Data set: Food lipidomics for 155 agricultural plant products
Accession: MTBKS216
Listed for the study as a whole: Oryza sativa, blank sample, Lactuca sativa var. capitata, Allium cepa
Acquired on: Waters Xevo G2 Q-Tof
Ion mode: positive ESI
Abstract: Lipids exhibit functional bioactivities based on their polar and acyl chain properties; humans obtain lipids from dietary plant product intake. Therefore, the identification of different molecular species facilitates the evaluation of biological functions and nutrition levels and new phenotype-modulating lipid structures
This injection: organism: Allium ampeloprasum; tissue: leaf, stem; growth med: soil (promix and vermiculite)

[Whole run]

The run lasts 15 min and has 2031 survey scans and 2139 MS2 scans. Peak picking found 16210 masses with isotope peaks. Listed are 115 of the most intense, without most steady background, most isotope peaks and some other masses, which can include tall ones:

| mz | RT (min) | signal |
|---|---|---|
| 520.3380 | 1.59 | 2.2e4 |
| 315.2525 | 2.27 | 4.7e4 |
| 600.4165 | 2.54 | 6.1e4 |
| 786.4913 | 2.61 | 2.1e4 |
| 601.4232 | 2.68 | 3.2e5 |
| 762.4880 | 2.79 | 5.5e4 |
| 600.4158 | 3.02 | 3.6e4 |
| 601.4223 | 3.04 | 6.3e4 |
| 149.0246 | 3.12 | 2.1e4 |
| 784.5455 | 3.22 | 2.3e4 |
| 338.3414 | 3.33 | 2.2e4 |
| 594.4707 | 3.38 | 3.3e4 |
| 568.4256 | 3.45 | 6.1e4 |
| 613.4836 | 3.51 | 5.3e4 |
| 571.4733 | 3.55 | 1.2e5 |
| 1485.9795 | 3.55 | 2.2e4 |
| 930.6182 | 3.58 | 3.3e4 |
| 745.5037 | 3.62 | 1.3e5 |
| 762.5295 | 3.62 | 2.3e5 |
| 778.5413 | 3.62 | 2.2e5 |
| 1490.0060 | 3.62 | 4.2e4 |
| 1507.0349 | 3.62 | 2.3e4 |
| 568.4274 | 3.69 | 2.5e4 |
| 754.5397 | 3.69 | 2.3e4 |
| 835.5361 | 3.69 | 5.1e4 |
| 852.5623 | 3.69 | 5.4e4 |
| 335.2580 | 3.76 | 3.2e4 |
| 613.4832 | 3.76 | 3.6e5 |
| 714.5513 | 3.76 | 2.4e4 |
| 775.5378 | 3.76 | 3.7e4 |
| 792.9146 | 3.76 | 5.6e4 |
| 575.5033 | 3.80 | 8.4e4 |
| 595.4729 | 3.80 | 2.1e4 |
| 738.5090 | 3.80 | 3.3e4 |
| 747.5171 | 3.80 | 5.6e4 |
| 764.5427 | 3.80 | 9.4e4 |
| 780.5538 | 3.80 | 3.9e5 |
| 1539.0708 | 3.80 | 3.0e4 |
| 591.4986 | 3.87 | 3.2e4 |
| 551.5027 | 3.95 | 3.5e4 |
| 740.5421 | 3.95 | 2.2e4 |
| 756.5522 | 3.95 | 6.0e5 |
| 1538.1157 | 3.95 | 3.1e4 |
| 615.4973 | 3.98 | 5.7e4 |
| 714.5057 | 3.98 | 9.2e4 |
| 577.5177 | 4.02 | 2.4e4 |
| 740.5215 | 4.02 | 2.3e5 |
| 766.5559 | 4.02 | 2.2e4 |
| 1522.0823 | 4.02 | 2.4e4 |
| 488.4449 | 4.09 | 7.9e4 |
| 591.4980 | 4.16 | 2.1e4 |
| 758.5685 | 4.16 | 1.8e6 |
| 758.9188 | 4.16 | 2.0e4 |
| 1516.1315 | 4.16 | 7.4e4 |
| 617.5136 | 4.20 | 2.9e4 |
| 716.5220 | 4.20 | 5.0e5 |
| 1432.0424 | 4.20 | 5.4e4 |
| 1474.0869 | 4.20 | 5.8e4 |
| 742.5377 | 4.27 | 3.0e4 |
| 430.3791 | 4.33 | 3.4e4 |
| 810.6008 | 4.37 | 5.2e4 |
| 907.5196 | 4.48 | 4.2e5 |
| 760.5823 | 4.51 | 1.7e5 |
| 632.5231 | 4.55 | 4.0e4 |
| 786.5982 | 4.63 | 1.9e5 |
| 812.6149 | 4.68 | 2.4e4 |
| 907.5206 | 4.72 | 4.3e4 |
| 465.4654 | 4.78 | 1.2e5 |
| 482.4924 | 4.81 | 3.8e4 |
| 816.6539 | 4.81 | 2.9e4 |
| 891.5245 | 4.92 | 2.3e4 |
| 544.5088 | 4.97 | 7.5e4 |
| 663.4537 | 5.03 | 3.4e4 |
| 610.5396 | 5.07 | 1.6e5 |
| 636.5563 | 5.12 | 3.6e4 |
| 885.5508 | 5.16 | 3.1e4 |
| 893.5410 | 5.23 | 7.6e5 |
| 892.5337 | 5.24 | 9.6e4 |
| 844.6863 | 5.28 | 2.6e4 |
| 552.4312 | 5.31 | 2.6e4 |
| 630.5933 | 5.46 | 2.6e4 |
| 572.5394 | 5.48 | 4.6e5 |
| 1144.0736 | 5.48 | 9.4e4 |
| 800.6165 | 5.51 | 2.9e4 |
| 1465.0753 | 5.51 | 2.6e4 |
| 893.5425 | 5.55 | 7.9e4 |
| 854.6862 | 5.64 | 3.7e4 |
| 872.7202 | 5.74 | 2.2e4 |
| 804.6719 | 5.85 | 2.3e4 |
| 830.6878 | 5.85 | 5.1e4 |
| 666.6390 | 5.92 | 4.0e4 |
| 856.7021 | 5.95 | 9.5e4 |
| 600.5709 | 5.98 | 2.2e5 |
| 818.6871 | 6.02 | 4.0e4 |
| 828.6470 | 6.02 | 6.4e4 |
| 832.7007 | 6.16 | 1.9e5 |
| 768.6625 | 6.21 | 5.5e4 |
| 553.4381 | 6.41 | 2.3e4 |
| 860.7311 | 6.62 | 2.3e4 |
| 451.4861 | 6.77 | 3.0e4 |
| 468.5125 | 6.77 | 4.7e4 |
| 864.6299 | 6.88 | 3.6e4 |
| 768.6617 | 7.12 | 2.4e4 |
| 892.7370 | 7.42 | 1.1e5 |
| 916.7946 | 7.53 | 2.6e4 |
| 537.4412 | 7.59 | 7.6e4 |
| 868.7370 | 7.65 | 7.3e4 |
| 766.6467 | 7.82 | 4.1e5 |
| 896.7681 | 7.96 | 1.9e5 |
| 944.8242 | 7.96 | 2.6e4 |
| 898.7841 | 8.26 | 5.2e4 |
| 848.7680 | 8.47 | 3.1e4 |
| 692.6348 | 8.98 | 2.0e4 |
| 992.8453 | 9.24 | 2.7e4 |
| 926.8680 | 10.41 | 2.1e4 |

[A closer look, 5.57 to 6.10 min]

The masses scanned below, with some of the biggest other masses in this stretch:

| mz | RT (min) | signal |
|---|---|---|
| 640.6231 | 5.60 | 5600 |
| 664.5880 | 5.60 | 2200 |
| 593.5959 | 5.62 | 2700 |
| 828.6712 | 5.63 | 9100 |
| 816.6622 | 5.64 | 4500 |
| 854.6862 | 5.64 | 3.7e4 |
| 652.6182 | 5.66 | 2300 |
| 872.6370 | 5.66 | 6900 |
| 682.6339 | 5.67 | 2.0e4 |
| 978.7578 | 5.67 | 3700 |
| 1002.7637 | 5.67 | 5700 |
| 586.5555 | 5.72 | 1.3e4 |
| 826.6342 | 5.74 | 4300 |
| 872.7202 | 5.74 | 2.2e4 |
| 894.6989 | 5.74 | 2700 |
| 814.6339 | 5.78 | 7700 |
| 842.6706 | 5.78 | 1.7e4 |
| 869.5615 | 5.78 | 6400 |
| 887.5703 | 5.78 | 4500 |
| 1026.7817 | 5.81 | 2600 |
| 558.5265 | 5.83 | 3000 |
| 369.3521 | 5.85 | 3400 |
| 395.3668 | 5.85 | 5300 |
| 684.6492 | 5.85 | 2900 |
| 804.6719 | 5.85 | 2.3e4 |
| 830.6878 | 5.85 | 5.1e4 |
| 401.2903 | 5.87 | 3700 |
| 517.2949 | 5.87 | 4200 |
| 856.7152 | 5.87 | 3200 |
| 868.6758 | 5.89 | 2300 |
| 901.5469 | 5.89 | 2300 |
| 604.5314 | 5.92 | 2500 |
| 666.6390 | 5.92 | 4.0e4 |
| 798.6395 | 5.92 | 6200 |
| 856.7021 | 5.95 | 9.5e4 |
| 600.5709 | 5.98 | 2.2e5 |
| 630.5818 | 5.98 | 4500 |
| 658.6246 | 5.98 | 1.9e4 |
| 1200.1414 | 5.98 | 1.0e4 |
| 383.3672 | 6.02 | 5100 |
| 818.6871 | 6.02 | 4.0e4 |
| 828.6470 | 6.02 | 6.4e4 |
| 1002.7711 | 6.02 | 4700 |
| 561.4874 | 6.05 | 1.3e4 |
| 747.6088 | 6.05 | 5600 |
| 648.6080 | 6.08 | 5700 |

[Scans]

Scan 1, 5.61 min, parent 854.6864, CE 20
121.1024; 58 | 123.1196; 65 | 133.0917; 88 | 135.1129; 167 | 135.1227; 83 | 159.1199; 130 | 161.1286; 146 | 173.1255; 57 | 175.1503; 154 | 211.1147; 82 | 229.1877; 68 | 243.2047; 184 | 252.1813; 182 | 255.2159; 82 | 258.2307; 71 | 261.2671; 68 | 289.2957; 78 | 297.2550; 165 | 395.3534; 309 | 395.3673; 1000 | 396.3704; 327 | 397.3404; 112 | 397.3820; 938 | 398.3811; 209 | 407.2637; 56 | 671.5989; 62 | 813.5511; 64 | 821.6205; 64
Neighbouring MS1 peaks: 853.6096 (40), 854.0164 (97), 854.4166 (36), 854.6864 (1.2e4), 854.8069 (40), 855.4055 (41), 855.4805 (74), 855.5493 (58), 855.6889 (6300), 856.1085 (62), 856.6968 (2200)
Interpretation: CCCCCC=CCC=CCCCCCCCC(=O)OCC1OC(OC2CCC3(C)C(=CCC4C3CCC3(C)C(C(C)C=CC(CC)C(C)C)CCC43)C2)C(O)C(O)C1O or a close isomer (C53H88O7, [M+NH4]+). Likely class: Steroids and steroid derivatives.
Fragment ions:
  252.1813 C11H26NO5+
  395.3534 C25H47O3+
  395.3673 C29H47+
  397.3820 C29H49+
  671.5989 C44H79O4+

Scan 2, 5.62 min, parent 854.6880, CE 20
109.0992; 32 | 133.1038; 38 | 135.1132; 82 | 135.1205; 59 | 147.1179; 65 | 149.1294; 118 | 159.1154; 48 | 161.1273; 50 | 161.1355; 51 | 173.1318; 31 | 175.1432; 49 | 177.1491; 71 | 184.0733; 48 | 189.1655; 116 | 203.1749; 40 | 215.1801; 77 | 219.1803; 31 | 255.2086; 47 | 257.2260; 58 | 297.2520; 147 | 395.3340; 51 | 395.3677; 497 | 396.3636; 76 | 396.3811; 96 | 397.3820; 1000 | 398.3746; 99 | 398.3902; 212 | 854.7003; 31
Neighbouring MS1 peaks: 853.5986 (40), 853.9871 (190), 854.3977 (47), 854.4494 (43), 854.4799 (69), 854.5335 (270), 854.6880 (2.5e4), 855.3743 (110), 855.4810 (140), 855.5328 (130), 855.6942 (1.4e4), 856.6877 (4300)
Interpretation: C53H92NO7+; most likely C53H88O7 as [M+NH4]+. No structure assigned. Likely class: Steroids and steroid derivatives.
Fragment ions:
  177.1491 C9H21O3+
  215.1801 C16H23+
  257.2260 C19H29+
  395.3677 C29H47+
  396.3636 C28H46N+
  397.3820 C29H49+
  398.3902 C29H50+•
Ranked candidates for C53H88O7 [M+NH4]+:
  CCCCCC=CCC=CCC=CCCCCC(=O)OCC1OC(OC2CCC3(C)C(=CCC4C3CCC3(C)C(C(C)CCC(CC)C(C)C)CCC43)C2)C(O)C(O)C1O (in silico): 0.15
  other: 0.85

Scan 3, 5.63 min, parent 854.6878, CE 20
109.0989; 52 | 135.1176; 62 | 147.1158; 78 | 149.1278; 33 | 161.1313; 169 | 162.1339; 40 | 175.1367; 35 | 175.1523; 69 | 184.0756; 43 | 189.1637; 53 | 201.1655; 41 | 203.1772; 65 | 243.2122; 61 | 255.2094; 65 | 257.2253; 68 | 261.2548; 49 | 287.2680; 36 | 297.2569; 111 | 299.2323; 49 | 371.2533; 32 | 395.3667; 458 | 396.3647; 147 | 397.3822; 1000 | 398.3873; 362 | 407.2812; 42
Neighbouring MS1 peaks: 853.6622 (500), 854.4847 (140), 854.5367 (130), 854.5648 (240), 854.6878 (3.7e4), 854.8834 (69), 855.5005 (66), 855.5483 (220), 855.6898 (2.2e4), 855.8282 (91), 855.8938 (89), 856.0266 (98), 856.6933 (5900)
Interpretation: C53H92NO7+; most likely C53H88O7 as [M+NH4]+. No structure assigned. Likely class: Steroids and steroid derivatives.
Fragment ions:
  135.1176 C10H15+
  184.0756 C12H10NO+
  189.1637 C14H21+
  255.2094 C19H27+
  257.2253 C19H29+
  297.2569 C22H33+
  395.3667 C29H47+
  396.3647 C28H46N+
  397.3822 C29H49+
Ranked candidates for C53H88O7 [M+NH4]+:
  CCCCCC=CCC=CCC=CCCCCC(=O)OCC1OC(OC2CCC3(C)C(=CCC4C3CCC3(C)C(C(C)CCC(CC)C(C)C)CCC43)C2)C(O)C(O)C1O (in silico): 0.15
  other: 0.85

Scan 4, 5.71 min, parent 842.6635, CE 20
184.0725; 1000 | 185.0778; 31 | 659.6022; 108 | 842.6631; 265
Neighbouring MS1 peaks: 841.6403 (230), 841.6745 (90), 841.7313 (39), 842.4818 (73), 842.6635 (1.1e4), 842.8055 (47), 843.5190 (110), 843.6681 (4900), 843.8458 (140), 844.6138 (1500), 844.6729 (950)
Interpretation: Fragments are those of a phosphatidylcholine. Mass fits PC 40:2, C48H92NO8P, as [M+H]+.
Fragment ions:
  184.0725 C5H15NO4P+
  842.6631 C48H93NO8P+ precursor

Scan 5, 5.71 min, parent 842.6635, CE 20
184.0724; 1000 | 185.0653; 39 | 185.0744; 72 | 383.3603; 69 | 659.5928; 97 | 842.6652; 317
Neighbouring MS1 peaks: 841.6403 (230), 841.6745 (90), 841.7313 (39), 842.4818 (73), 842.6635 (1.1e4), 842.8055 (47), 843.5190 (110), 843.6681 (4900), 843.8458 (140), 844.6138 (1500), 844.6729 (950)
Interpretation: PC 40:2, C48H92NO8P, [M+H]+; phosphatidylcholine by its class-specific fragments. Only the total of carbons and double bonds is known.
Fragment ions:
  184.0724 C5H15NO4P+
  842.6652 C48H93NO8P+ precursor

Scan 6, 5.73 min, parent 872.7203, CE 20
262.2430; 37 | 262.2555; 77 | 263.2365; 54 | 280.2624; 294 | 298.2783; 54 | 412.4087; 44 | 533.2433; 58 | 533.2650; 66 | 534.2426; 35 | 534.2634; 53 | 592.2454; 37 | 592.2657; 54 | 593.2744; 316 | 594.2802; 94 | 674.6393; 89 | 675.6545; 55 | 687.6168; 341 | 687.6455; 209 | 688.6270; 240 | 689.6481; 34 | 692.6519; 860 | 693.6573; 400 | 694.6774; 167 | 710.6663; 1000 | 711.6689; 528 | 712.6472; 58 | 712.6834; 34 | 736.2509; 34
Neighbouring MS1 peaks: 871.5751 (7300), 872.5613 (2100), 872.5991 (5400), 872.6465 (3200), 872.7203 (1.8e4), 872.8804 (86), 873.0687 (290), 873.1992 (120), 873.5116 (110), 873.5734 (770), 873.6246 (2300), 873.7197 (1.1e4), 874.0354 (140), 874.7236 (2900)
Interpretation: C50H98NO10+; most likely C50H97NO10 as [M+H]+. No structure assigned. Likely class: Sphingolipids.
Fragment ions:
  263.2365 C18H31O+
  280.2624 C18H34NO+
  687.6168 C41H83O7+
  692.6519 C44H86NO4+
  710.6663 C44H88NO5+
  711.6689 C48H87O3+
  712.6472 C43H86NO6+

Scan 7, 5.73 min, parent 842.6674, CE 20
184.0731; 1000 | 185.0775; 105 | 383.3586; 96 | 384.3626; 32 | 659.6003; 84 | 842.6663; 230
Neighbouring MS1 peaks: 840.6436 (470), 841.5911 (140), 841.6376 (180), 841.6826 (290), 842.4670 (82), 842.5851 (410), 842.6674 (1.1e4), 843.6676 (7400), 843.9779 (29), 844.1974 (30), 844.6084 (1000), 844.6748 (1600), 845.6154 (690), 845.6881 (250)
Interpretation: Fragments are those of a phosphatidylcholine. Mass fits PC 40:2, C48H92NO8P, as [M+H]+.
Fragment ions:
  184.0731 C5H15NO4P+
  842.6663 C48H93NO8P+ precursor

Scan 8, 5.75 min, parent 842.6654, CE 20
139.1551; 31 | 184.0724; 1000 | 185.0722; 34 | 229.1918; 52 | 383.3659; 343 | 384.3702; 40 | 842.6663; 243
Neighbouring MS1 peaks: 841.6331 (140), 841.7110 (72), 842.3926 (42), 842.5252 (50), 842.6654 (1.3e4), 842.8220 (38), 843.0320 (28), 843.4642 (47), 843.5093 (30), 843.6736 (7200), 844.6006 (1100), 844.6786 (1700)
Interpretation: PC 40:2, C48H92NO8P, [M+H]+; phosphatidylcholine by its class-specific fragments. Sum composition; the individual chains are not resolved.
Fragment ions:
  184.0724 C5H15NO4P+
  383.3659 C28H47+
  842.6663 C48H93NO8P+ precursor

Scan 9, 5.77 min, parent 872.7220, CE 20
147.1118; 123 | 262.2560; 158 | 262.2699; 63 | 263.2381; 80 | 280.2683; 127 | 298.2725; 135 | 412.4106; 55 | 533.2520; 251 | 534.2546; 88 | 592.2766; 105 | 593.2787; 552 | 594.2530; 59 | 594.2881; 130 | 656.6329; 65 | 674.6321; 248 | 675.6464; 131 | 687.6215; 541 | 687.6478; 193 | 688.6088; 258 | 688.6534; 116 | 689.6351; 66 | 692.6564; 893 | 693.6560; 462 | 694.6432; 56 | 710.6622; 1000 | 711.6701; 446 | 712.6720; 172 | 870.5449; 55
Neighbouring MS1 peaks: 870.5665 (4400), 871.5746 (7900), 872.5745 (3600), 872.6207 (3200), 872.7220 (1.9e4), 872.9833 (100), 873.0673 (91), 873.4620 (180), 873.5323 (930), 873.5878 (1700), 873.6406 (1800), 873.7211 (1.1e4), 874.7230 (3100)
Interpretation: C50H98NO10+; most likely C50H97NO10 as [M+H]+. No structure assigned. Likely class: Sphingolipids.
Fragment ions:
  263.2381 C18H31O+
  298.2725 C18H36NO2+
  674.6321 C40H84NO6+
  675.6464 C48H83O+
  687.6478 C42H87O6+
  688.6088 C40H82NO7+
  688.6534 C49H84O+•
  692.6564 C44H86NO4+
  693.6560 C48H85O2+
  710.6622 C44H88NO5+

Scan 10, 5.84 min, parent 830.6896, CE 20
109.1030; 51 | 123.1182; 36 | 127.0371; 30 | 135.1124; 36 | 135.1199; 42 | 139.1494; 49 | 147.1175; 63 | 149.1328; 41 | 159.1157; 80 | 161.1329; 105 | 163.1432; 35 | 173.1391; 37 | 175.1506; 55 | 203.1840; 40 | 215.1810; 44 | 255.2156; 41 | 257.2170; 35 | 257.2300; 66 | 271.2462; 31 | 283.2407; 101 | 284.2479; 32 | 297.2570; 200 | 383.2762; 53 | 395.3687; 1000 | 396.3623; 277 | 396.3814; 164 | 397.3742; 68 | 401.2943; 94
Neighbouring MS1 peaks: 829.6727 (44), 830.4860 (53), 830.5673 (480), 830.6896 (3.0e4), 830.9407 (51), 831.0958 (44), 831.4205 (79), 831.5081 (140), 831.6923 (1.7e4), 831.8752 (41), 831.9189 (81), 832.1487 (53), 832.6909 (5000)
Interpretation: The ion is C51H92NO7+. Likely class: Steroids and steroid derivatives.
Fragment ions:
  147.1175 C11H15+
  149.1328 C11H17+
  161.1329 C12H17+
  283.2407 C21H31+
  297.2570 C22H33+
  395.3687 C29H47+
  396.3623 C28H46N+
  396.3814 C25H50NO2+

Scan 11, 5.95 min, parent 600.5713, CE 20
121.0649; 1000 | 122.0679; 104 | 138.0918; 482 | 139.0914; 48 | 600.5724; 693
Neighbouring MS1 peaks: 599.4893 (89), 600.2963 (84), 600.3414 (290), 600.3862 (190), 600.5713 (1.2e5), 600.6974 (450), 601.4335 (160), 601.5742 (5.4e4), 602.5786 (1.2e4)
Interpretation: The ion is C40H74NO2+. Likely class: Phenols.
Fragment ions:
  121.0649 C8H9O+
  138.0918 C8H12NO+
  600.5724 C40H74NO2+ precursor

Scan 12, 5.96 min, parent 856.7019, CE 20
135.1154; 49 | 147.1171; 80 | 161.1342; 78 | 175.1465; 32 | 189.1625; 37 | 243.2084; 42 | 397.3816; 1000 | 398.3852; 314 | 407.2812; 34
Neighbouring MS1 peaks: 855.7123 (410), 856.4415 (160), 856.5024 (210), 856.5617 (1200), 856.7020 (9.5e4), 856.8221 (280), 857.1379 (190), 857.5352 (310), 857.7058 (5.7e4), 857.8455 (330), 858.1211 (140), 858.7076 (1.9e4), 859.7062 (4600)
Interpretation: C53H90O7, seen as [M+NH4]+: *OCC1OC(OC2CCC3(C)C(=CCC4C3CCC3(C)C(C(C)CCC(CC)C(C)C)CCC43)C2)C(O)C(O)C1O with * = one 18:2 acyl chain. The chain is known only by its carbons and double bonds.
Fragment ions:
  147.1171 C11H15+
  397.3816 C29H49+

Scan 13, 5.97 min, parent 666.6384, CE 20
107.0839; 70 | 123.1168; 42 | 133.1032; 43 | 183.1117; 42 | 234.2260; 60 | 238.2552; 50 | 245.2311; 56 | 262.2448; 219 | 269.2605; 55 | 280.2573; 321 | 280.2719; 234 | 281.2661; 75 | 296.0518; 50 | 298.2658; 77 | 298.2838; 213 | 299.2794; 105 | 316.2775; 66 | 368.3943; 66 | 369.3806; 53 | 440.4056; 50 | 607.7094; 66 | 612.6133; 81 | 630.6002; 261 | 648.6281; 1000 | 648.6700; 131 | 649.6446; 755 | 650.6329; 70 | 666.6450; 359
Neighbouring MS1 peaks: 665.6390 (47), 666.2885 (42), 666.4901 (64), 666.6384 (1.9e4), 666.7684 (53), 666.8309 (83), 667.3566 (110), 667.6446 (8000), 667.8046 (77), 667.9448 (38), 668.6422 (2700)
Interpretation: Tentative composition C42H84NO4+.

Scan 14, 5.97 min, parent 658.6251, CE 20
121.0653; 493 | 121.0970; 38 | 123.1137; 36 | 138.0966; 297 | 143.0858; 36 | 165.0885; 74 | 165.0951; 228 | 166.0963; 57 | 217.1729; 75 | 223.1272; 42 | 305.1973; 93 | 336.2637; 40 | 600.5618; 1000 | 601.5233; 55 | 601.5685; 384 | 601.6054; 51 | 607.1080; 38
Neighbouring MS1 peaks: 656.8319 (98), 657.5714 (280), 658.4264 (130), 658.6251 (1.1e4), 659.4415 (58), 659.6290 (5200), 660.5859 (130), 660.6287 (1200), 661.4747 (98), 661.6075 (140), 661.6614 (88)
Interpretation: Small ions: 121.0653 C8H9O+. Ranked ion formulas (unconfirmed): C40H85NO3P+ 0.21. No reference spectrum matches.

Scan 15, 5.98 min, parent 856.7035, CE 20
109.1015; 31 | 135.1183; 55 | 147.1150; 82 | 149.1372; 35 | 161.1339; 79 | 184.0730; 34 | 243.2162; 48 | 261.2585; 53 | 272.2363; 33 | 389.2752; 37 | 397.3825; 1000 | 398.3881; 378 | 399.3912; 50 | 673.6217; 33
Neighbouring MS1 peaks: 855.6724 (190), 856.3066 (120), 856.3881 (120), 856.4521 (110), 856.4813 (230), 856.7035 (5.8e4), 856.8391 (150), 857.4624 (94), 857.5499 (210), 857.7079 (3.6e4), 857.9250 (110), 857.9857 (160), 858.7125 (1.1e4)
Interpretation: CCCCCC=CCC=CCCCCCCCC(=O)OCC1OC(OC2CCC3(C)C(=CCC4C3CCC3(C)C(C(C)CCC(CC)C(C)C)CCC43)C2)C(O)C(O)C1O or a close isomer (C53H90O7, [M+NH4]+). Likely class: Steroids and steroid derivatives. A better scan would help confirm this.
Fragment ions:
  261.2585 C19H33+
  397.3825 C29H49+
Ranked candidates for C53H90O7 [M+NH4]+:
  CCCCCC=CCC=CCCCCCCCC(=O)OCC1OC(OC2CCC3(C)C(=CCC4C3CCC3(C)C(C(C)CCC(CC)C(C)C)CCC43)C2)C(O)C(O)C1O: 0.26
  other: 0.74

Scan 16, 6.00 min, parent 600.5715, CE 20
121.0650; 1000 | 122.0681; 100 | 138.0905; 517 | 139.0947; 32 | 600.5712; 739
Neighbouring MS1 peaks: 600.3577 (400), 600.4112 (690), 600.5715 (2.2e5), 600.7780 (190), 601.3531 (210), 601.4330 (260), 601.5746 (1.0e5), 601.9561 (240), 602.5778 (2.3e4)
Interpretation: The ion is C40H74NO2+. Likely class: Phenols.
Fragment ions:
  121.0650 C8H9O+
  138.0905 C8H12NO+
  600.5712 C40H74NO2+ precursor

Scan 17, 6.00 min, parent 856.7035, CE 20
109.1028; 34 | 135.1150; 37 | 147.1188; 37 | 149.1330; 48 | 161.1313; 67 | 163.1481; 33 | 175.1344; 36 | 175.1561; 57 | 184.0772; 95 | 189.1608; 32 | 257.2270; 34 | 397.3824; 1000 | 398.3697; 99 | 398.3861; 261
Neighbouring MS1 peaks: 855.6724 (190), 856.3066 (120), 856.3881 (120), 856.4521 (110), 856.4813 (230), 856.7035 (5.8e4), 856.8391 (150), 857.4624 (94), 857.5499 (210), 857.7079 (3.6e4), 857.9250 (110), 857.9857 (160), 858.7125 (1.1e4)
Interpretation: CCCCCC=CCC=CCCCCCCCC(=O)OCC1OC(OC2CCC3(C)C(=CCC4C3CCC3(C)C(C(C)CCC(CC)C(C)C)CCC43)C2)C(O)C(O)C1O or a close isomer (C53H90O7, [M+NH4]+). Likely class: Steroids and steroid derivatives. A better scan would help confirm this.
Fragment ions:
  149.1330 C11H17+
  397.3824 C29H49+
Ranked candidates for C53H90O7 [M+NH4]+:
  CCCCCC=CCC=CCCCCCCCC(=O)OCC1OC(OC2CCC3(C)C(=CCC4C3CCC3(C)C(C(C)CCC(CC)C(C)C)CCC43)C2)C(O)C(O)C1O: 0.26
  other: 0.74

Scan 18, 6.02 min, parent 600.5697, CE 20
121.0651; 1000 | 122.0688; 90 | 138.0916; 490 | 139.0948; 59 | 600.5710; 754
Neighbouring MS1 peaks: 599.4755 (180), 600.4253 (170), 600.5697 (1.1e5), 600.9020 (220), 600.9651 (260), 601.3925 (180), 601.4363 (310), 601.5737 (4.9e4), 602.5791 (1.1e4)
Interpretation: Tentatively N-[2-(4-hydroxyphenyl)ethyl]dotriacontanamide, CCCCCCCCCCCCCCCCCCCCCCCCCCCCCCCC(=O)NCCc1ccc(O)cc1 or a related isomer (C40H73NO2, [M+H]+). Likely class: Phenols.
Fragment ions:
  121.0651 C8H9O+
  138.0916 C8H12NO+
  600.5710 C40H74NO2+ precursor

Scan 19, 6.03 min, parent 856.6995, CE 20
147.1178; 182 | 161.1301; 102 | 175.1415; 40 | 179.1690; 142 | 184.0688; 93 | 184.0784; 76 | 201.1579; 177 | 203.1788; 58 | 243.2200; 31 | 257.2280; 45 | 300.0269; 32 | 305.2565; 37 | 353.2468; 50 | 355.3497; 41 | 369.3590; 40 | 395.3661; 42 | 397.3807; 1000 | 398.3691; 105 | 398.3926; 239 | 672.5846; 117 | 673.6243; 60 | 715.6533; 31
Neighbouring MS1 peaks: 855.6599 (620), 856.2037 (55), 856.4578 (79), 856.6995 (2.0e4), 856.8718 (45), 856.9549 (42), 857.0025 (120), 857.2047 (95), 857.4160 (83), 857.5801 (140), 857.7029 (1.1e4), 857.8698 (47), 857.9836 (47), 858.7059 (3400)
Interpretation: C53H94NO7+; most likely C53H90O7 as [M+NH4]+. No structure assigned. Likely class: Steroids and steroid derivatives.
Fragment ions:
  147.1178 C11H15+
  203.1788 C15H23+
  353.2468 C24H33O2+
  395.3661 C29H47+
  397.3807 C29H49+
  398.3926 C29H50+•

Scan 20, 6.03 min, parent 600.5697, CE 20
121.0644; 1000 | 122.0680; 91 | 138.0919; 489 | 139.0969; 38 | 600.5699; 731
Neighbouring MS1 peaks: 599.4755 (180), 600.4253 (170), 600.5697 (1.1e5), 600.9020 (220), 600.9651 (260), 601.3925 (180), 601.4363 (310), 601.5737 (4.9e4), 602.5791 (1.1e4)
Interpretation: Tentatively N-[2-(4-hydroxyphenyl)ethyl]dotriacontanamide, CCCCCCCCCCCCCCCCCCCCCCCCCCCCCCCC(=O)NCCc1ccc(O)cc1 or a related isomer (C40H73NO2, [M+H]+). Likely class: Phenols.
Fragment ions:
  121.0644 C8H9O+
  138.0919 C8H12NO+
  600.5699 C40H74NO2+ precursor

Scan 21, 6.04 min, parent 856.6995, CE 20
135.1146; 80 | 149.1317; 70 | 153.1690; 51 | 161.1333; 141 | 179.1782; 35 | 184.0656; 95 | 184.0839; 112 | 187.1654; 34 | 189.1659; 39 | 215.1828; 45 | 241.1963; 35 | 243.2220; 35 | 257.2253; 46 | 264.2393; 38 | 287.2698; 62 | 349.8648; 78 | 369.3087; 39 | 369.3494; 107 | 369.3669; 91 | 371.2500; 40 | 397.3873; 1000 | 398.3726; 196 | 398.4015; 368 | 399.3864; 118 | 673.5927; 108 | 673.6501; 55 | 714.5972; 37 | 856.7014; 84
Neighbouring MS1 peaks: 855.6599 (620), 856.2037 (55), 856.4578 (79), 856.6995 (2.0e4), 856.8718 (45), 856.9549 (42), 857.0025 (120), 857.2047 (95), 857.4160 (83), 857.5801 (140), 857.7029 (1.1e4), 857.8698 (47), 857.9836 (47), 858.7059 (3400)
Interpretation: The ion is C53H94NO7+. A better scan would help confirm this. Some main peaks are unassigned, so the spectrum may be mixed.

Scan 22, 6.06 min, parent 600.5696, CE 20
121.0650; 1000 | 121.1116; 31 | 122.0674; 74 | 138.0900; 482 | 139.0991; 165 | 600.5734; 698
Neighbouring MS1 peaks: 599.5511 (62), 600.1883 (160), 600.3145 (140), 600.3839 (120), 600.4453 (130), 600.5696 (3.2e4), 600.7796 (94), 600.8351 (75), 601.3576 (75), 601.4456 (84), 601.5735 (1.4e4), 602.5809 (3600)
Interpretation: [M+H]+ of C40H73NO2; probably N-[2-(4-hydroxyphenyl)ethyl]dotriacontanamide, CCCCCCCCCCCCCCCCCCCCCCCCCCCCCCCC(=O)NCCc1ccc(O)cc1 or a near isomer. Likely class: Phenols. A better scan would help confirm this.
Fragment ions:
  121.0650 C8H9O+
  600.5734 C40H74NO2+ precursor

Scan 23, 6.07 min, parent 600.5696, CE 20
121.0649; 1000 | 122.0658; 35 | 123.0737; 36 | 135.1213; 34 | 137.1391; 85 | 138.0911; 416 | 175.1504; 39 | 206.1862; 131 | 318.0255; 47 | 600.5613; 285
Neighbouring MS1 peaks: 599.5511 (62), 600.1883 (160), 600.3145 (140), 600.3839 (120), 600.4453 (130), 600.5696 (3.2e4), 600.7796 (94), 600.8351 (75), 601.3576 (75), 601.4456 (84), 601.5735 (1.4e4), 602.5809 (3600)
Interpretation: [M+H]+ of C40H73NO2; probably N-[2-(4-hydroxyphenyl)ethyl]dotriacontanamide, CCCCCCCCCCCCCCCCCCCCCCCCCCCCCCCC(=O)NCCc1ccc(O)cc1 or a near isomer. Likely class: Phenols. A better scan would help confirm this.
Fragment ions:
  121.0649 C8H9O+
  138.0911 C8H12NO+

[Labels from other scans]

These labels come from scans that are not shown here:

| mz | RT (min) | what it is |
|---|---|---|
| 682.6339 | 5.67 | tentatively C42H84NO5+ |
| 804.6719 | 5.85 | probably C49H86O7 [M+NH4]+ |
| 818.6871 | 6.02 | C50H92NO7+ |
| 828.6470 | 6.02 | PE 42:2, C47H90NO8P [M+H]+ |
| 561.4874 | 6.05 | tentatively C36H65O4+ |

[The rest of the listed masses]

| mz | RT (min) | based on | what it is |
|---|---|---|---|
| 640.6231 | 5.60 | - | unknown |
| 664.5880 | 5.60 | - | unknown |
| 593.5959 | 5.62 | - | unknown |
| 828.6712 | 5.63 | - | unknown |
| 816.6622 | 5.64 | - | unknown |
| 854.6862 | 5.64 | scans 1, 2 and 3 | CCCCCC=CCC=CCCCCCCCC(=O)OCC1OC(OC2CCC3(C)C(=CCC4C3CCC3(C)C(C(C)C=CC(CC)C(C)C)CCC43)C2)C(O)C(O)C1O or an isomer, C53H88O7 [M+NH4]+ |
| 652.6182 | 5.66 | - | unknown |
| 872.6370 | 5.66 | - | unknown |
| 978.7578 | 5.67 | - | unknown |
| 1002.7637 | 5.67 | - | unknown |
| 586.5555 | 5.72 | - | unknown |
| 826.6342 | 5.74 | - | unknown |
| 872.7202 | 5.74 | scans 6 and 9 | probably C50H97NO10 [M+H]+ |
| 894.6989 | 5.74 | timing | probably [M+Na]+ of the molecule that gives 872.7202 (C50H97NO10) |
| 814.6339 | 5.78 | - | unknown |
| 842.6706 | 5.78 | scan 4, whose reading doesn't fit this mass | unknown |
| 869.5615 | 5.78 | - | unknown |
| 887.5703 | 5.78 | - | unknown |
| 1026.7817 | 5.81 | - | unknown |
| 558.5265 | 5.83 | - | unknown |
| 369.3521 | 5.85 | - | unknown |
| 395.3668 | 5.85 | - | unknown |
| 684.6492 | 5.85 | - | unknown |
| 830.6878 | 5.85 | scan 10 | C51H92NO7+ |
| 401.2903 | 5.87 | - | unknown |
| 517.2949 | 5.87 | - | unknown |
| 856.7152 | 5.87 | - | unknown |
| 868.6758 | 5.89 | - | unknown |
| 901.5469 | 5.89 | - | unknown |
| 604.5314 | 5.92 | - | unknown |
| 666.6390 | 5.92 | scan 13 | tentatively C42H84NO4+ |
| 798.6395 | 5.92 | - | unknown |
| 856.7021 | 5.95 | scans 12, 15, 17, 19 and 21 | likely CCCCCC=CCC=CCCCCCCCC(=O)OCC1OC(OC2CCC3(C)C(=CCC4C3CCC3(C)C(C(C)CCC(CC)C(C)C)CCC43)C2)C(O)C(O)C1O or an isomer, C53H90O7 [M+NH4]+ |
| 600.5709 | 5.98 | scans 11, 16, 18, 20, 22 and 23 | likely N-[2-(4-hydroxyphenyl)ethyl]dotriacontanamide or an isomer, C40H73NO2 [M+H]+ |
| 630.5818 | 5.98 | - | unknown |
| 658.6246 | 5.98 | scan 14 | unknown |
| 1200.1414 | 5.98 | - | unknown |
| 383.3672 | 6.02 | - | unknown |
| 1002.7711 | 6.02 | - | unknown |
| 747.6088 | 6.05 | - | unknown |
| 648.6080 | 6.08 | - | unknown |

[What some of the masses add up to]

- At 5.74 min, 2 masses probably come from one molecule, C50H97NO10: 872.7202 [M+H]+ and 894.6989 [M+Na]+.